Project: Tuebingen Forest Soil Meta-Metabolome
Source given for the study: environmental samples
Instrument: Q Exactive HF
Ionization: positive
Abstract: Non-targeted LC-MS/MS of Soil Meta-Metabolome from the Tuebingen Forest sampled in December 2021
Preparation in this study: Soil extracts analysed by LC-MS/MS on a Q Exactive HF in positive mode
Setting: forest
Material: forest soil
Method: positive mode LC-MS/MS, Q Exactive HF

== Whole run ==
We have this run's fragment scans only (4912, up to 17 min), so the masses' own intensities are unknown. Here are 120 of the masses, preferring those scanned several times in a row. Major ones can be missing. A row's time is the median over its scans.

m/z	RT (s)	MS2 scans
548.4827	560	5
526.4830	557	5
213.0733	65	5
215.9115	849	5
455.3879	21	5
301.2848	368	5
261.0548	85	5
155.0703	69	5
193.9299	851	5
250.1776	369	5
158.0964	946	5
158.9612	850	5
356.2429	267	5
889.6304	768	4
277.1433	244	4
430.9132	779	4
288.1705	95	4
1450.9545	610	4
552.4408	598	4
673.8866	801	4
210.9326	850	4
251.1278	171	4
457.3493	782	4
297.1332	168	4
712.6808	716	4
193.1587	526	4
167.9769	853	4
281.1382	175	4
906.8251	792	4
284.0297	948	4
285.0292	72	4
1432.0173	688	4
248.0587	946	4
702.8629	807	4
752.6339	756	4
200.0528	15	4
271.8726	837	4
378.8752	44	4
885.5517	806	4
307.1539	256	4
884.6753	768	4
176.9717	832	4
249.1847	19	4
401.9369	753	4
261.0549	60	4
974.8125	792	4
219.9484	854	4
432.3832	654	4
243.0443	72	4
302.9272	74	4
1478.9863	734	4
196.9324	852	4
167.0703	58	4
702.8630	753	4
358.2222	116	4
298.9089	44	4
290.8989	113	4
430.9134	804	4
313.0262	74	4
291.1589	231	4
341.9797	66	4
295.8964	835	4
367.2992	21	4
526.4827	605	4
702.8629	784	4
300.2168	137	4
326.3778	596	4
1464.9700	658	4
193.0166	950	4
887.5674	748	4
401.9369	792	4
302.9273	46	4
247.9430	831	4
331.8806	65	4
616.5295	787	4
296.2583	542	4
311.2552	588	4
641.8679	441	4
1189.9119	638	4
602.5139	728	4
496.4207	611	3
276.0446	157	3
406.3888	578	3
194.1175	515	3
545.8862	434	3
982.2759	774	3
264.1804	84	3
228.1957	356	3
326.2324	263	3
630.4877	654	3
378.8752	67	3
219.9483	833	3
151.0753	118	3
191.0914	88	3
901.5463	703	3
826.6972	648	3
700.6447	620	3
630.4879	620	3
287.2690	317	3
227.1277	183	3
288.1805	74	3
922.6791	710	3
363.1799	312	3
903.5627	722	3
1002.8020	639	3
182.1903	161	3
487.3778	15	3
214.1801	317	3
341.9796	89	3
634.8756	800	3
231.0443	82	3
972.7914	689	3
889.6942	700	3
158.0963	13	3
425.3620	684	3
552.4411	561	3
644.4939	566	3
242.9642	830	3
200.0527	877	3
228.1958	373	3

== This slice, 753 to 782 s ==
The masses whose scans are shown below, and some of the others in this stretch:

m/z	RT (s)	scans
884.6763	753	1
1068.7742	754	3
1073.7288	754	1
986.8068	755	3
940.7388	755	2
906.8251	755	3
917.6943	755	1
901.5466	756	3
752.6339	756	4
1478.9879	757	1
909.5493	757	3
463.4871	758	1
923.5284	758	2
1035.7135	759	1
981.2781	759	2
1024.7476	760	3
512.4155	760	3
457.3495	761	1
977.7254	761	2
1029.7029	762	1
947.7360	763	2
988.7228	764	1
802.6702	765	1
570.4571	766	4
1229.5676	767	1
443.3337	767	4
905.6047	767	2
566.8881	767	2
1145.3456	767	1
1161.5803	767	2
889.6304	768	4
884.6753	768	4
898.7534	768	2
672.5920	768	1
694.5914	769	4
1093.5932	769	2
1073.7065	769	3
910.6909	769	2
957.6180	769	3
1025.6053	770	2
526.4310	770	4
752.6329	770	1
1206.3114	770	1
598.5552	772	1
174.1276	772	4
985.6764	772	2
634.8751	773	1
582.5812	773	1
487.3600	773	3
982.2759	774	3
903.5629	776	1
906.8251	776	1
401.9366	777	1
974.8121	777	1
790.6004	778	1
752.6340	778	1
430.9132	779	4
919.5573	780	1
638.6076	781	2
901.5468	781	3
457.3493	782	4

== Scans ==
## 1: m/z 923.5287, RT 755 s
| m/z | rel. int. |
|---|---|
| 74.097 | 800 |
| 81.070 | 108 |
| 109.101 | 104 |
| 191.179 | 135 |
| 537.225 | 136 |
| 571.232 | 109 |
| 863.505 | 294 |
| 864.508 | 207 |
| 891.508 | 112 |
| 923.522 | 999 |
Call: By mass alone: 109.101 C8H13+, 81.070 C6H9+, 74.097 C4H12N+. No formula scored well. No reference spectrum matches.

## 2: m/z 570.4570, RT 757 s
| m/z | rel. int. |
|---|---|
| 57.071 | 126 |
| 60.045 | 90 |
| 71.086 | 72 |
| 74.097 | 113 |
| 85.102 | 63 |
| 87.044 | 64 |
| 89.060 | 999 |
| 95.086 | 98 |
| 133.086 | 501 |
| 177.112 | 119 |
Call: Ion formula probably C29H64NO9+. Estimated probability 0.83. Class: Organooxygen compounds.
Chance of each structure for C29H60O9 [M+NH4]+: CCCCCCCCCCCCCOCCOCCOCCOCCOCCOCCOCCOCCO 0.19 | something else 0.81
Assigned peaks: 177.112: C8H17O4+ | 95.086: C7H11+ | 89.060: C4H9O2+ | 87.044: C4H7O2+ | 85.102: C6H13+ | 71.086: C5H11+ | 57.071: C4H9+

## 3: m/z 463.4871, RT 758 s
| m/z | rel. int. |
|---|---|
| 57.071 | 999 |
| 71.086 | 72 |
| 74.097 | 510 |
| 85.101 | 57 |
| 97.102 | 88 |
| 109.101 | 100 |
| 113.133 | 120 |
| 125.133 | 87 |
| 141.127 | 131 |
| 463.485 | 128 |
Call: By mass alone: 141.127 C9H17O+, 125.133 C9H17+, 113.133 C8H17+, 109.101 C8H13+, 97.102 C7H13+, 85.101 C6H13+, 74.097 C4H12N+, 71.086 C5H11+. No formula scored well. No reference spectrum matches.

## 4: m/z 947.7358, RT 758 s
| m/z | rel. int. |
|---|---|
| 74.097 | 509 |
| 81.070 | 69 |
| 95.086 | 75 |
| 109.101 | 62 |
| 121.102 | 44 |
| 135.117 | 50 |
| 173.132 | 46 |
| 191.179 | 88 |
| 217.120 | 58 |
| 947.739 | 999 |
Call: By mass alone: 173.132 C13H17+, 135.117 C10H15+, 109.101 C8H13+, 95.086 C7H11+, 81.070 C6H9+, 74.097 C4H12N+. No formula scored well. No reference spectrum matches.

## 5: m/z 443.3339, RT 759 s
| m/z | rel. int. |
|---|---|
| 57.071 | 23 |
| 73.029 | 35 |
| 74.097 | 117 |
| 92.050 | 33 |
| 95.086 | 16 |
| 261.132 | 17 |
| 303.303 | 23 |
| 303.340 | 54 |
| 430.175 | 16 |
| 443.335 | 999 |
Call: Ion formula C23H48NaO6+; adduct and structure open. This ion alone may not settle the call.

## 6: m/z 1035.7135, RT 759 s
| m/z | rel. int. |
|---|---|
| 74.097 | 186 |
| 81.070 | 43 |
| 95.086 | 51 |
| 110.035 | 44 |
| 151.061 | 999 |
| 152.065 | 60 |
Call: By mass alone: 151.061 C6H7N4O+, 95.086 C7H11+, 74.097 C4H12N+. No formula scored well. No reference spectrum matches.

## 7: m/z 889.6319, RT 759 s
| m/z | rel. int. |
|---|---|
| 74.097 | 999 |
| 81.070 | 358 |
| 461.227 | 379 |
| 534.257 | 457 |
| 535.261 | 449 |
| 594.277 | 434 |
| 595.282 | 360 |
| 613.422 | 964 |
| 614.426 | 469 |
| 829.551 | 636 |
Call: By mass alone: 81.070 C6H9+, 74.097 C4H12N+. No formula scored well. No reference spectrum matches.

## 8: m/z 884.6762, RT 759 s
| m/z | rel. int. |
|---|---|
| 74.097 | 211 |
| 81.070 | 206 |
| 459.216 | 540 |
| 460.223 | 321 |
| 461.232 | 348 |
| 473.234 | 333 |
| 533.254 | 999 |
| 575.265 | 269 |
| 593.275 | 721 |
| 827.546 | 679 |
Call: Ion formula C57H90NO6+; adduct and structure open. This scan alone may not settle the call.

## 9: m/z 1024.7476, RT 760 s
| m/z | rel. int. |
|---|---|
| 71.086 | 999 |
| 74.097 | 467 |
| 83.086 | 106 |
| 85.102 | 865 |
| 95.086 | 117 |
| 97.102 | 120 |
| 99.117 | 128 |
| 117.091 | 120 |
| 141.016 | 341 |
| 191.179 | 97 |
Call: By mass alone: 117.091 C6H13O2+, 99.117 C7H15+, 97.102 C7H13+, 95.086 C7H11+, 85.102 C6H13+, 83.086 C6H11+, 74.097 C4H12N+, 71.086 C5H11+. No formula scored well. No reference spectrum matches.

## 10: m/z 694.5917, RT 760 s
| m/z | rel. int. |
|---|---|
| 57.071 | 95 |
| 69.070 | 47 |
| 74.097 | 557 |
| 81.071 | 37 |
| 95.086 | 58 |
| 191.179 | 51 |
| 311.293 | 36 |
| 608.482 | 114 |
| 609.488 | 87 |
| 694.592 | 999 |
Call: By mass alone: 95.086 C7H11+, 74.097 C4H12N+, 69.070 C5H9+. Tentative formulas, best first: C49H76NO+, score 0.15. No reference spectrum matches.

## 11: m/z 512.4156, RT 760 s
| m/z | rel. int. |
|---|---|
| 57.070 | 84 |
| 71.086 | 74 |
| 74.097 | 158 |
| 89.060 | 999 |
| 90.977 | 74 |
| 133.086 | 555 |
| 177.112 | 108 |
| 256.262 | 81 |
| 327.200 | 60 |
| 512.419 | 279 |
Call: [M+NH4]+ of C26H54O8; a weak lead is Dodecylheptaglycol, CCCCCCCCCCCCOCCOCCOCCOCCOCCOCCOCCO or something close to it. Estimated probability 0.57. Class: Organooxygen compounds.
Assigned peaks: 512.419: C26H58NO8+ (precursor) | 177.112: C8H17O4+ | 89.060: C4H9O2+ | 71.086: C5H11+ | 57.070: C4H9+

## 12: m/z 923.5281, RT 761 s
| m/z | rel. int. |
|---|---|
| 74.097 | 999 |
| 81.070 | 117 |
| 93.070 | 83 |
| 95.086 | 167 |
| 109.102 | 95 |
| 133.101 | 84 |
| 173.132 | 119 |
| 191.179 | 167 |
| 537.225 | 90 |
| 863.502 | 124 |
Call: By mass alone: 109.102 C8H13+, 95.086 C7H11+, 93.070 C7H9+, 81.070 C6H9+, 74.097 C4H12N+. No formula scored well. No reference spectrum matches.

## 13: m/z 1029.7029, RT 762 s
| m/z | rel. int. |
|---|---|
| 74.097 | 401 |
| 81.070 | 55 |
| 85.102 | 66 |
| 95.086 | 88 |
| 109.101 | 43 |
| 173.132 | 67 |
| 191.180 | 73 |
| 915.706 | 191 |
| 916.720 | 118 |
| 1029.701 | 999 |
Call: By mass alone: 109.101 C8H13+, 95.086 C7H11+, 85.102 C6H13+, 81.070 C6H9+, 74.097 C4H12N+. No formula scored well. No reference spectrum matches.

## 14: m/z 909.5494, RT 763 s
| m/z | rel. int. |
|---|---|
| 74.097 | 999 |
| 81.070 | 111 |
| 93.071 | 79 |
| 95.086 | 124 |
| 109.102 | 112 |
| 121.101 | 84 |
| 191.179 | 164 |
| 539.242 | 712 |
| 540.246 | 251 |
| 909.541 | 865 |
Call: By mass alone: 109.102 C8H13+, 95.086 C7H11+, 81.070 C6H9+, 74.097 C4H12N+. No formula scored well. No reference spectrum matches.

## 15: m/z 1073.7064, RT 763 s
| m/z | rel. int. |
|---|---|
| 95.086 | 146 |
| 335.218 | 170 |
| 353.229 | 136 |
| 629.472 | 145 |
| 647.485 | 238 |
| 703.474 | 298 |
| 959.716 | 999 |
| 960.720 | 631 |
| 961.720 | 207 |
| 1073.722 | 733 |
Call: By mass alone: 95.086 C7H11+. No formula scored well. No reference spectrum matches.

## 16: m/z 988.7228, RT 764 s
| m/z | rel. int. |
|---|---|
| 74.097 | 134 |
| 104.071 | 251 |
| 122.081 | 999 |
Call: By mass alone: 122.081 C4H12NO3+, 104.071 C4H10NO2+, 74.097 C4H12N+. No formula scored well. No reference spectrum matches.

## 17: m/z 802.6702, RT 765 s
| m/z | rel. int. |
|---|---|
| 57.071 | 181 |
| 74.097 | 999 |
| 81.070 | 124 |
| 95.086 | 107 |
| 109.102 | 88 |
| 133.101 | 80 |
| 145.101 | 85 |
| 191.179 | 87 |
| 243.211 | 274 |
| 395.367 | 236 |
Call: By mass alone: 145.101 C11H13+, 109.102 C8H13+, 95.086 C7H11+, 81.070 C6H9+, 74.097 C4H12N+. No formula scored well. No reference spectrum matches.

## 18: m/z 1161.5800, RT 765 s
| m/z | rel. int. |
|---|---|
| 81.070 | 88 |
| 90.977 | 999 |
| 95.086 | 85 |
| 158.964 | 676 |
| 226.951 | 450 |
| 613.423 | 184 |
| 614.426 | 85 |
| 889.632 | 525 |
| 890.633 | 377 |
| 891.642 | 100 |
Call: By mass alone: 95.086 C7H11+, 81.070 C6H9+. No formula scored well. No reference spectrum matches.

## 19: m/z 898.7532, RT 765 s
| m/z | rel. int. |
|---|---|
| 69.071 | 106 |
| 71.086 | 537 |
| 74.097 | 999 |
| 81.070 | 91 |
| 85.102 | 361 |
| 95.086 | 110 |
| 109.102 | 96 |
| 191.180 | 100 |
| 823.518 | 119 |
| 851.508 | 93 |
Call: By mass alone: 109.102 C8H13+, 95.086 C7H11+, 85.102 C6H13+, 81.070 C6H9+, 74.097 C4H12N+, 71.086 C5H11+. No formula scored well. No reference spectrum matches.

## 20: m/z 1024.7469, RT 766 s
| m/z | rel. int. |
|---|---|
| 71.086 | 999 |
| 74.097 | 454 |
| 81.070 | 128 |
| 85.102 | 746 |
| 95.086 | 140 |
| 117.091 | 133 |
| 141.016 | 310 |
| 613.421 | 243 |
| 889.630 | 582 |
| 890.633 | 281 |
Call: By mass alone: 117.091 C6H13O2+, 95.086 C7H11+, 85.102 C6H13+, 81.070 C6H9+, 74.097 C4H12N+, 71.086 C5H11+. No formula scored well. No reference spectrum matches.

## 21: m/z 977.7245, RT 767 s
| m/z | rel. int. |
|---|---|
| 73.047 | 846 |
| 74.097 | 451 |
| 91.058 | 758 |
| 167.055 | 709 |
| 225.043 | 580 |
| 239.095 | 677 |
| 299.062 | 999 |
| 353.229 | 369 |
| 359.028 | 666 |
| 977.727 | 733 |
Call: Likely siloxane background ion. Estimated probability 0.95.

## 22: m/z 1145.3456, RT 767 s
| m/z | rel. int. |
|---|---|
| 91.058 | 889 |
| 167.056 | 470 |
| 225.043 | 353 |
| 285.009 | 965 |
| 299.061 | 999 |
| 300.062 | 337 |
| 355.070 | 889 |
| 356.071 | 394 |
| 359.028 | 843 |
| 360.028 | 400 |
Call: Likely siloxane background ion. Estimated probability 0.95.

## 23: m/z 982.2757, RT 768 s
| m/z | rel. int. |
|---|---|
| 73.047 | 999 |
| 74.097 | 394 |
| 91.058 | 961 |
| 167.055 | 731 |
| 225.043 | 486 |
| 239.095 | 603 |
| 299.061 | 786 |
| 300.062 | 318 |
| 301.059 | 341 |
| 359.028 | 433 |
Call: Likely siloxane background ion. Estimated probability 0.95.

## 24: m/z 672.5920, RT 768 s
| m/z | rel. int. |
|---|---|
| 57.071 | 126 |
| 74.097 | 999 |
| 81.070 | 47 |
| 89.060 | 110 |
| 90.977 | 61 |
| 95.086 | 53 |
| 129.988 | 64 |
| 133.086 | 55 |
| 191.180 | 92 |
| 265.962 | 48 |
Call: Ion formula C43H78NO4+; adduct and structure open. Estimated probability 0.93.
Assigned peaks: 191.180: C14H23+ | 95.086: C7H11+ | 81.070: C6H9+ | 57.071: C4H9+

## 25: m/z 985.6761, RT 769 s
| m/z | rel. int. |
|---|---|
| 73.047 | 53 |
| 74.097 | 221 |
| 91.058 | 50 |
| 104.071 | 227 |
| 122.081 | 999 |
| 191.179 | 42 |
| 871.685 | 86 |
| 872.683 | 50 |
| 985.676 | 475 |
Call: By mass alone: 122.081 C4H12NO3+, 104.071 C4H10NO2+, 74.097 C4H12N+. No formula scored well. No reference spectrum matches.

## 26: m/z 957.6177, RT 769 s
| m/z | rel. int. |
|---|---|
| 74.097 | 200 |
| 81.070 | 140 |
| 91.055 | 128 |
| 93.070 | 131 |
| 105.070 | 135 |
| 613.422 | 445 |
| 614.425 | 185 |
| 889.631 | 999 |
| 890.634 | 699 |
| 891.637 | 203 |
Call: By mass alone: 105.070 C8H9+, 93.070 C7H9+, 91.055 C7H7+, 81.070 C6H9+, 74.097 C4H12N+. No formula scored well. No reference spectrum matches.

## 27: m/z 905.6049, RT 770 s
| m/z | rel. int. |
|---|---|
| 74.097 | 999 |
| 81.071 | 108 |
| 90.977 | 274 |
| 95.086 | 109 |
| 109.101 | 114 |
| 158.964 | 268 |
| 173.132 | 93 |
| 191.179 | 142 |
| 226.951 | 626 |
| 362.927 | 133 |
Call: Ion formula C57H86KO6+; adduct and structure open. This ion alone may not settle the call. Much of the strong signal is not assigned to this ion.

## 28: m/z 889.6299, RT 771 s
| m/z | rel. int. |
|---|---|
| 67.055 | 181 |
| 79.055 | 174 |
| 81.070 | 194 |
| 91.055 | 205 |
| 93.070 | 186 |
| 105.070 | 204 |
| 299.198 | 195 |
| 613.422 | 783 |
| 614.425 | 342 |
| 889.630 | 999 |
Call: Ion formula probably C57H86NaO6+.
Assigned peaks: 889.630: C57H86NaO6+ (precursor) | 613.422: C39H58NaO4+ | 299.198: C18H28NaO2+ | 105.070: C8H9+ | 93.070: C7H9+ | 91.055: C7H7+ | 81.070: C6H9+ | 79.055: C6H7+ | 67.055: C5H7+

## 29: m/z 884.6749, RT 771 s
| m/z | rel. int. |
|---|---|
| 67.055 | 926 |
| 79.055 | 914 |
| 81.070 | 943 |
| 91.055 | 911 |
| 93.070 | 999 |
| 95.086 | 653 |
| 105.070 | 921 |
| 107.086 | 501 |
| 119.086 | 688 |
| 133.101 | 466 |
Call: C57H90NO6+; most likely C57H86O6 as [M+NH4]+. No structure assigned. Estimated probability 0.99. Class: Glycerolipids.
Assigned peaks: 119.086: C9H11+ | 107.086: C8H11+ | 105.070: C8H9+ | 95.086: C7H11+ | 93.070: C7H9+ | 91.055: C7H7+ | 81.070: C6H9+ | 79.055: C6H7+ | 67.055: C5H7+

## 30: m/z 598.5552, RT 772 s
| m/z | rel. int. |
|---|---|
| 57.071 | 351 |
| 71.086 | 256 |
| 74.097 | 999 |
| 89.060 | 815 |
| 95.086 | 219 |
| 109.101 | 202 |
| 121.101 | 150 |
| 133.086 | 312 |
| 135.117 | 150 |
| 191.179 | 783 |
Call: By mass alone: 135.117 C10H15+, 109.101 C8H13+, 95.086 C7H11+, 89.060 C4H9O2+, 74.097 C4H12N+. No formula scored well. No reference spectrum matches.

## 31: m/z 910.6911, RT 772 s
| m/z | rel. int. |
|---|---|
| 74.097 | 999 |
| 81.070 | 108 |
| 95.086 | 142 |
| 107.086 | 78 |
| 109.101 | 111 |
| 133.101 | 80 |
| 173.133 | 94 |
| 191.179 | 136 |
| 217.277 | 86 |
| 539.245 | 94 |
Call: By mass alone: 173.133 C13H17+, 109.101 C8H13+, 107.086 C8H11+, 95.086 C7H11+, 81.070 C6H9+, 74.097 C4H12N+. No formula scored well. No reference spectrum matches.

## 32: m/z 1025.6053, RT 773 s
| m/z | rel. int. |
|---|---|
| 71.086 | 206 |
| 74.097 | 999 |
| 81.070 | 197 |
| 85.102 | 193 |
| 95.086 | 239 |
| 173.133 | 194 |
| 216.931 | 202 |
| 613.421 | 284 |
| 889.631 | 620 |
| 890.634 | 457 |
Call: By mass alone: 173.133 C13H17+, 95.086 C7H11+, 81.070 C6H9+, 74.097 C4H12N+, 71.086 C5H11+. No formula scored well. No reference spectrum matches.

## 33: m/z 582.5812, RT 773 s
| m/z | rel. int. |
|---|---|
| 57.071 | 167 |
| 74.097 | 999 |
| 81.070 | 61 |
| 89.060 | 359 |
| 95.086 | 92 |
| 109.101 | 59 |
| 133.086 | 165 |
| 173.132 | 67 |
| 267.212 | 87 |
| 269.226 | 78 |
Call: Ion formula probably C37H76NO3+. This spectrum alone may not be enough to confirm it. Estimated probability 0.59.
Assigned peaks: 173.132: C13H17+ | 109.101: C8H13+ | 95.086: C7H11+ | 81.070: C6H9+ | 57.071: C4H9+

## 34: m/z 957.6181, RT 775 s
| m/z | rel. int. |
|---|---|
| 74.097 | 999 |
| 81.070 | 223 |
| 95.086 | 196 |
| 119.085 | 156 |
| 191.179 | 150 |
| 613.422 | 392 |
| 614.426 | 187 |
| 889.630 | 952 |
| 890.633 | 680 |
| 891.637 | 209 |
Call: By mass alone: 119.085 C9H11+, 95.086 C7H11+, 81.070 C6H9+, 74.097 C4H12N+. No formula scored well. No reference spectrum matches.

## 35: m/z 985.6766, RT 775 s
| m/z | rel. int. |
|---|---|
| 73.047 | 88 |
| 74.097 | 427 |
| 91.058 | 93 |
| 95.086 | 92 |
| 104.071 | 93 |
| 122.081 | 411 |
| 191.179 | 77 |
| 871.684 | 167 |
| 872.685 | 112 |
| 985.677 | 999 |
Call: By mass alone: 122.081 C4H12NO3+, 104.071 C4H10NO2+, 95.086 C7H11+, 74.097 C4H12N+. No formula scored well. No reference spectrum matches.

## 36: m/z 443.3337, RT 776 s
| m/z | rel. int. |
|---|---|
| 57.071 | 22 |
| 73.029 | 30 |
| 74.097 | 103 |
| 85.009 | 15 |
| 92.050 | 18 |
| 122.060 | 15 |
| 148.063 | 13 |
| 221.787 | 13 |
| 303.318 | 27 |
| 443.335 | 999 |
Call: Ion formula C23H48NaO6+; adduct and structure open. This ion alone may not settle the call.

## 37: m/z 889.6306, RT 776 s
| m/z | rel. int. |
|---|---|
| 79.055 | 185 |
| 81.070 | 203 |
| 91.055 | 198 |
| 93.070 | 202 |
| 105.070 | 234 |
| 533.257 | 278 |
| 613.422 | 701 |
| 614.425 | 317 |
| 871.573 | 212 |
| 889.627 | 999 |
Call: Elutes with scan 29, and the two masses fit one molecule, C57H86O6, as [M+NH4]+ there and [M+Na]+ here. From this scan alone: By mass alone: 105.070 C8H9+, 93.070 C7H9+, 91.055 C7H7+, 81.070 C6H9+, 79.055 C6H7+. No formula scored well. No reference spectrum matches.

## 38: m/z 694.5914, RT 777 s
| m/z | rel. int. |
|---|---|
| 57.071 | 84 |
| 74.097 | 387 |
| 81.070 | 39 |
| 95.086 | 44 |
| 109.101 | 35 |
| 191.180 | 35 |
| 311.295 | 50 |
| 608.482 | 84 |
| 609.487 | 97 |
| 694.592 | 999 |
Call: By mass alone: 109.101 C8H13+, 95.086 C7H11+, 81.070 C6H9+, 74.097 C4H12N+. Tentative formulas, best first: C41H80N3O3S+, score 0.31. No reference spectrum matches.

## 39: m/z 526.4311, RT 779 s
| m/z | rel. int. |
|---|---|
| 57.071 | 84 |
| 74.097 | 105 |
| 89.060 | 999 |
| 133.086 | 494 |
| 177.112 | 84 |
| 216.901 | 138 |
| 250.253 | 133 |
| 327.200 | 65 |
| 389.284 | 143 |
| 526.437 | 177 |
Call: Ion formula probably C27H60NO8+. Estimated probability 0.62.
Chance of each structure for C27H56O8 [M+NH4]+: CCCCCCCCCCCCCOCCOCCOCCOCCOCCOCCOCCO 0.23 | CC(C)CCCCCCCCCCOCCOCCOCCOCCOCCOCCOCCO 0.03 | CCCCCCCCCCCC(C)OCCOCCOCCOCCOCCOCCOCCO (in silico) 0.03 | something else 0.71
Assigned peaks: 526.437: C27H60NO8+ (precursor) | 250.253: C17H32N+ | 57.071: C4H9+

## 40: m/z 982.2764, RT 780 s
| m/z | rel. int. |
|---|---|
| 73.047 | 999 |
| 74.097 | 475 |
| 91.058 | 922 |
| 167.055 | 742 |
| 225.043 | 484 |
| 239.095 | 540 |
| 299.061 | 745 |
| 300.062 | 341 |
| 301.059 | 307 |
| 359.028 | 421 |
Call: Likely siloxane background ion. Estimated probability 0.95.

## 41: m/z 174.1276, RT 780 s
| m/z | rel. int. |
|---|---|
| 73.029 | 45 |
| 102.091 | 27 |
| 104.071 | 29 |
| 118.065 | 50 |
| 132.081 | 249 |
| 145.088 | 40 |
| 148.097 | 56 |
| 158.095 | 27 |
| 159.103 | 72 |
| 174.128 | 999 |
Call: C12H16N+; most likely C12H15N as [M+H]+. No structure assigned. This scan alone may not settle the call. Estimated probability 0.88.
Chance of each structure for C12H15N [M+H]+: 2,2,4-Trimethyl-1,2-dihydroquinoline, CC1=CC(C)(C)Nc2ccccc21 0.39 | something else 0.61
Assigned peaks: 174.128: C12H16N+ (precursor) | 145.088: C10H11N+• | 132.081: C9H10N+ (C3H6 lost) | 118.065: C8H8N+ (C4H8 lost)

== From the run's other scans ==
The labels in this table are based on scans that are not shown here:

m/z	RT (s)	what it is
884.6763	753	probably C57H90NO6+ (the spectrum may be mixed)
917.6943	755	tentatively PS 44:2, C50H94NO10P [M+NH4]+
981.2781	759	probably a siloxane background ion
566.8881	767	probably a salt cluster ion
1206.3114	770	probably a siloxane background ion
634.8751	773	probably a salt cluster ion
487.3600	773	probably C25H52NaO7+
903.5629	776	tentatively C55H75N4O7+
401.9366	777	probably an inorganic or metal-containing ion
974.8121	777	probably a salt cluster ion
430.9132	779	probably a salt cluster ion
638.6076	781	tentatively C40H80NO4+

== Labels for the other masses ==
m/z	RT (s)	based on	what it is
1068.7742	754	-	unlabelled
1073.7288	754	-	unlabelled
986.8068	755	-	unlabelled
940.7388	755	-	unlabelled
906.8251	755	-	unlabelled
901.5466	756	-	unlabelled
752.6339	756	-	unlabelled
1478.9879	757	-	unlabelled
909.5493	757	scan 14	unlabelled
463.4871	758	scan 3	unlabelled
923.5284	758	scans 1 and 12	unlabelled
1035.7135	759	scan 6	unlabelled
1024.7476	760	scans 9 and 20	unlabelled
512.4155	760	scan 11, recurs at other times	tentatively Dodecylheptaglycol or an isomer, C26H54O8 [M+NH4]+, usually a lab contaminant (perhaps background, or a peak's tail)
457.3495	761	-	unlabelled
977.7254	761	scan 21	probably a siloxane background ion
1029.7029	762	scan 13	unlabelled
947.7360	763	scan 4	unlabelled
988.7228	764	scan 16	unlabelled
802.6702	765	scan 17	unlabelled
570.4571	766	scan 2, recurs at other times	tentatively C29H64NO9+ (perhaps background, or a peak's tail)
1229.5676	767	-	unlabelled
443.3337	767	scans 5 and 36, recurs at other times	probably C23H48NaO6+ (perhaps background, or a peak's tail)
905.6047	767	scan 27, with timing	probably [M+K]+ of the molecule that gives 884.6753 (C57H86O6)
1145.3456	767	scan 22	probably a siloxane background ion
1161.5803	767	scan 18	unlabelled
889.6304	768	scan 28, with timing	probably [M+Na]+ of the molecule that gives 884.6753 (C57H86O6)
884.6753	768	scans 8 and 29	probably C57H86O6 [M+NH4]+
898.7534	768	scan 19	unlabelled
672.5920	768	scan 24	C43H78NO4+
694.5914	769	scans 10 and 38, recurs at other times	unlabelled (perhaps background, or a peak's tail)
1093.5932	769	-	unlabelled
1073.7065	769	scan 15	unlabelled
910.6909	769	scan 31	unlabelled
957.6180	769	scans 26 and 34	unlabelled
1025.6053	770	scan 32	unlabelled
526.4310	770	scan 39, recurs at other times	tentatively C27H60NO8+ (perhaps background, or a peak's tail)
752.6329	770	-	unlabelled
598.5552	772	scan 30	unlabelled
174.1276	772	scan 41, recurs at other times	probably C12H15N [M+H]+ (perhaps background, or a peak's tail)
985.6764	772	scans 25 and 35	unlabelled
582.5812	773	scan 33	tentatively C37H76NO3+
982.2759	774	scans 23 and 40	probably a siloxane background ion
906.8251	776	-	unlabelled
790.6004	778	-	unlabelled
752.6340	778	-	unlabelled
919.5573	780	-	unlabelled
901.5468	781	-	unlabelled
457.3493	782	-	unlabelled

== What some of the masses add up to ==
- At 768 s, 3 masses probably come from one molecule, C57H86O6: 884.6753 [M+NH4]+, 889.6304 [M+Na]+ and 905.6047 [M+K]+.